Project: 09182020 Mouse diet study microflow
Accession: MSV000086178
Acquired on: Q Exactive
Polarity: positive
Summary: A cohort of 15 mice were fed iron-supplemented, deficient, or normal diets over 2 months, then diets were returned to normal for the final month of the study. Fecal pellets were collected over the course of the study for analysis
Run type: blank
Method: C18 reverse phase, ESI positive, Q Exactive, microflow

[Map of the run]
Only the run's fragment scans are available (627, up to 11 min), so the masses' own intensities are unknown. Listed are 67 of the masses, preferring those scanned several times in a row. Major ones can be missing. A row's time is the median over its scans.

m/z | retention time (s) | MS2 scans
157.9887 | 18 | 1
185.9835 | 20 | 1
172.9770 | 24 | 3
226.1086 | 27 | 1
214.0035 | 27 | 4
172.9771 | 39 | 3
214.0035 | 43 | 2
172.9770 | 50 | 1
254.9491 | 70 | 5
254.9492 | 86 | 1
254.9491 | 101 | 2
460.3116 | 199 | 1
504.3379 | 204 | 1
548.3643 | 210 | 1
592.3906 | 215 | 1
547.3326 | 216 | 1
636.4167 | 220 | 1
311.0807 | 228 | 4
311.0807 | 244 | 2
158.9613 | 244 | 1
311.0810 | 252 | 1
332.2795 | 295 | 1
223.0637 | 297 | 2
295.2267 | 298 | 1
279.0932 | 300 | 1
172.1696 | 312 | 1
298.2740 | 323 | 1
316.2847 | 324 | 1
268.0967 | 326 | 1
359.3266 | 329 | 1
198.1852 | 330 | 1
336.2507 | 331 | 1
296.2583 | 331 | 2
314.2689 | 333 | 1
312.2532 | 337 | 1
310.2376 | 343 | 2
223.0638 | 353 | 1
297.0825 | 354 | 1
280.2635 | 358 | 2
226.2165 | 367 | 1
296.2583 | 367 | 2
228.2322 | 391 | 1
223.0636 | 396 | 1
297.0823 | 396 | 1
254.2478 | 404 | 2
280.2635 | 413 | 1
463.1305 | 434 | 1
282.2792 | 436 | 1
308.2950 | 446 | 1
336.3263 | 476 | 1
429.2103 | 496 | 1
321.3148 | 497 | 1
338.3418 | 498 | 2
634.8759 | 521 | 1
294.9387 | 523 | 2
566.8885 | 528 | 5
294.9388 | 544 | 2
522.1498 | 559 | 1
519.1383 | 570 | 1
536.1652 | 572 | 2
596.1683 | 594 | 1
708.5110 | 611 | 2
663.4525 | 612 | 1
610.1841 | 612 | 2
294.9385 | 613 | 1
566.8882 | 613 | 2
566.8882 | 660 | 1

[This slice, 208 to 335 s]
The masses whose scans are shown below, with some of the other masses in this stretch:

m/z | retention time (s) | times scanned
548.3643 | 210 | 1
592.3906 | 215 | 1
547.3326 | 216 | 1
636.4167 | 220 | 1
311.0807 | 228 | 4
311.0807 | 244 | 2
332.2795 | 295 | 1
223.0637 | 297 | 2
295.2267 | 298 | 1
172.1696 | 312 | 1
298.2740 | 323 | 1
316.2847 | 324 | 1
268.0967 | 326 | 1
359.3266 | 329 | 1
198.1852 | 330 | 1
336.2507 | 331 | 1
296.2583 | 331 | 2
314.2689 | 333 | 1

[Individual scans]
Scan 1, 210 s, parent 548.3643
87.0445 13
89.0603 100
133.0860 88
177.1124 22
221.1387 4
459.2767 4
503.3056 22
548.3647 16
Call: C24H54NO12+; most likely C24H50O12 as [M+NH4]+. No structure assigned. Estimated probability 0.94.
Assigned peaks:
548.3647 precursor
503.3056 C22H47O12+
221.1387 C10H21O5+
177.1124 C8H17O4+
133.0860 C6H13O3+
89.0603 C4H9O2+
87.0445 C4H7O2+
Ranked candidates for C24H50O12 [M+NH4]+:
CCOCCOCCOCCOCCOCCOCCOCCOCCOCCOCCOCCO (in silico), p=0.13
something else, p=0.87

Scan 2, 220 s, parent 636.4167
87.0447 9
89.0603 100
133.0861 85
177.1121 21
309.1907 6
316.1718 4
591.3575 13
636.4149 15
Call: C28H62NO14+; most likely C28H58O14 as [M+NH4]+. No structure assigned. Estimated probability 0.92. Likely class: Organooxygen compounds.
Assigned peaks:
636.4149 precursor
309.1907 C14H29O7+
177.1121 C8H17O4+
133.0861 C6H13O3+
89.0603 C4H9O2+
87.0447 C4H7O2+
Ranked candidates for C28H58O14 [M+NH4]+:
CCOCCOCCOCCOCCOCCOCCOCCOCCOCCOCCOCCOCCOCCO, p=0.19
OCCOCCOCCOCCOCCOCCOCCCCOCCOCCOCCOCCOCCOCCO (in silico), p=0.13
something else, p=0.68

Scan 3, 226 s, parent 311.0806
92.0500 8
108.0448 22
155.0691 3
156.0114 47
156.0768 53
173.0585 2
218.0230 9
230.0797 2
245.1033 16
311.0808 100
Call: Putatively Sulfadimethoxine (C12H14N4O4S, [M+H]+): COc1cc(NS(=O)(=O)c2ccc(N)cc2)nc(OC)n1.
Assigned peaks:
311.0808 precursor
245.1033 C12H13N4O2+
218.0230 C6H8N3O4S+ from *S(=O)(=O)Nc1cc(OC)nc(OC)n1
156.0768 C6H10N3O2+ from *Nc1cc(OC)nc(OC)n1
156.0114 C6H6NO2S+ from *S(=O)(=O)c1ccc(N)cc1
108.0448 C6H6NO+
92.0500 C6H6N+ from *c1ccc(N)cc1

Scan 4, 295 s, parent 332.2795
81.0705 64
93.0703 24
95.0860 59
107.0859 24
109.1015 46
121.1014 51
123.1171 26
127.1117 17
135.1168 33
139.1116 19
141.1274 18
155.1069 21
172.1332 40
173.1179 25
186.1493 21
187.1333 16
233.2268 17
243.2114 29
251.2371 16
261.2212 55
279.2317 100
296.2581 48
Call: Composition C18H38NO4+; not identified further. Estimated probability 1.00.
Assigned peaks:
296.2581 C18H34NO2+
279.2317 C18H31O2+
261.2212 C18H29O+
251.2371 C17H31O+
243.2114 C18H27+
233.2268 C17H29+
187.1333 C10H19O3+
186.1493 C10H20NO2+
173.1179 C9H17O3+
172.1332 C9H18NO2+
155.1069 C9H15O2+
141.1274 C9H17O+
139.1116 C9H15O+
135.1168 C10H15+
127.1117 C8H15O+
123.1171 C9H15+
121.1014 C9H13+
109.1015 C8H13+
107.0859 C8H11+
95.0860 C7H11+
93.0703 C7H9+
81.0705 C6H9+

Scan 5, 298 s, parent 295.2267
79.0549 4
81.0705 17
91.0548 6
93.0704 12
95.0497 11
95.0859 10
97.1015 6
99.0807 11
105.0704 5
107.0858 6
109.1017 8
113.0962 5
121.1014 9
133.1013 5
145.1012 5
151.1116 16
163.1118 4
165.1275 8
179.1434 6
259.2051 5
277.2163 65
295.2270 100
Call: C18H31O3+; most likely C18H30O3 as [M+H]+. No structure assigned. Estimated probability 0.88.
Assigned peaks:
295.2270 precursor
277.2163 C18H29O2+
179.1434 C12H19O+
165.1275 C11H17O+
163.1118 C11H15O+
151.1116 C10H15O+
145.1012 C11H13+
133.1013 C10H13+
121.1014 C9H13+
113.0962 C7H13O+
109.1017 C8H13+
107.0858 C8H11+
105.0704 C8H9+
99.0807 C6H11O+
97.1015 C7H13+
95.0859 C7H11+
95.0497 C6H7O+
93.0704 C7H9+
91.0548 C7H7+
81.0705 C6H9+
79.0549 C6H7+

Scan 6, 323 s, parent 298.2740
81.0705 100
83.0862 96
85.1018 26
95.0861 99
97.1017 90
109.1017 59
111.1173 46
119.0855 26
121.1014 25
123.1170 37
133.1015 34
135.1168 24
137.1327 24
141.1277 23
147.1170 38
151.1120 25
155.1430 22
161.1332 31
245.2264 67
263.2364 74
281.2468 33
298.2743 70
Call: Composition C18H36NO2+; not identified further. Estimated probability 1.00.
Assigned peaks:
298.2743 precursor
245.2264 C18H29+
161.1332 C12H17+
155.1430 C10H19O+
151.1120 C10H15O+
147.1170 C11H15+
141.1277 C9H17O+
137.1327 C10H17+
135.1168 C10H15+
133.1015 C10H13+
123.1170 C9H15+
121.1014 C9H13+
119.0855 C9H11+
111.1173 C8H15+
109.1017 C8H13+
97.1017 C7H13+
95.0861 C7H11+
85.1018 C6H13+
83.0862 C6H11+
81.0705 C6H9+

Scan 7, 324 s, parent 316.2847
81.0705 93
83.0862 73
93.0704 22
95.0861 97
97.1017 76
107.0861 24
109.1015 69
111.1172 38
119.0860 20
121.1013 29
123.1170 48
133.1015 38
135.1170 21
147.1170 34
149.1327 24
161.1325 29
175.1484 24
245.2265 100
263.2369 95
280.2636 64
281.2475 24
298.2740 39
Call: Composition C18H38NO3+; not identified further. Estimated probability 1.00.
Assigned peaks:
298.2740 C18H36NO2+
281.2475 C18H33O2+
280.2636 C18H34NO+
263.2369 C18H31O+
245.2265 C18H29+
161.1325 C12H17+
149.1327 C11H17+
147.1170 C11H15+
135.1170 C10H15+
133.1015 C10H13+
123.1170 C9H15+
121.1013 C9H13+
119.0860 C9H11+
111.1172 C8H15+
109.1015 C8H13+
107.0861 C8H11+
97.1017 C7H13+
95.0861 C7H11+
93.0704 C7H9+
83.0862 C6H11+
81.0705 C6H9+

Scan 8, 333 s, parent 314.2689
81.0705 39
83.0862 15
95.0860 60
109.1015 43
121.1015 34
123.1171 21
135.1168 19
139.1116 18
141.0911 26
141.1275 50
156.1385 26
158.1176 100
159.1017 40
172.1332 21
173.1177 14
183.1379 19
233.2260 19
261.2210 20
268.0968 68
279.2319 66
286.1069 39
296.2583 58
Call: Composition C18H36NO3+; not identified further. Estimated probability 0.96. Likely class: Fatty Acyls.
Assigned peaks:
296.2583 C18H34NO2+
279.2319 C18H31O2+
261.2210 C18H29O+
233.2260 C17H29+
183.1379 C11H19O2+
173.1177 C9H17O3+
172.1332 C9H18NO2+
159.1017 C8H15O3+
158.1176 C8H16NO2+
156.1385 C9H18NO+
141.1275 C9H17O+
141.0911 C8H13O2+
139.1116 C9H15O+
135.1168 C10H15+
123.1171 C9H15+
121.1015 C9H13+
109.1015 C8H13+
95.0860 C7H11+
83.0862 C6H11+
81.0705 C6H9+

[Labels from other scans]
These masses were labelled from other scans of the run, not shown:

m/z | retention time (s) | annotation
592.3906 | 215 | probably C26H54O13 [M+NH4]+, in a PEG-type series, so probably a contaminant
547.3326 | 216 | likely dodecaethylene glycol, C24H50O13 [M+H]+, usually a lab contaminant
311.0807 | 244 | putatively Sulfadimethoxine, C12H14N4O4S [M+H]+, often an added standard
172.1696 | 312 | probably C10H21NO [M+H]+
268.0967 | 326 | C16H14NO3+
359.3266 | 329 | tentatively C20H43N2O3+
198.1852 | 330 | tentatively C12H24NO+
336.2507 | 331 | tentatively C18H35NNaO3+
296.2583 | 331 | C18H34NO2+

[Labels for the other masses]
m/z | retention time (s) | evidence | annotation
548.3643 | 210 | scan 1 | probably C24H50O12 [M+NH4]+, in a PEG-type series, so probably a contaminant
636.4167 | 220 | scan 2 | probably C28H58O14 [M+NH4]+, in a PEG-type series, so probably a contaminant
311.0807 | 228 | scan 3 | putatively Sulfadimethoxine, C12H14N4O4S [M+H]+, often an added standard
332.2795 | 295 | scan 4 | C18H38NO4+
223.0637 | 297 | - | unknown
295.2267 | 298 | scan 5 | probably C18H30O3 [M+H]+
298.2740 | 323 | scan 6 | C18H36NO2+
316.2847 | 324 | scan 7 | C18H38NO3+
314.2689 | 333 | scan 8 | C18H36NO3+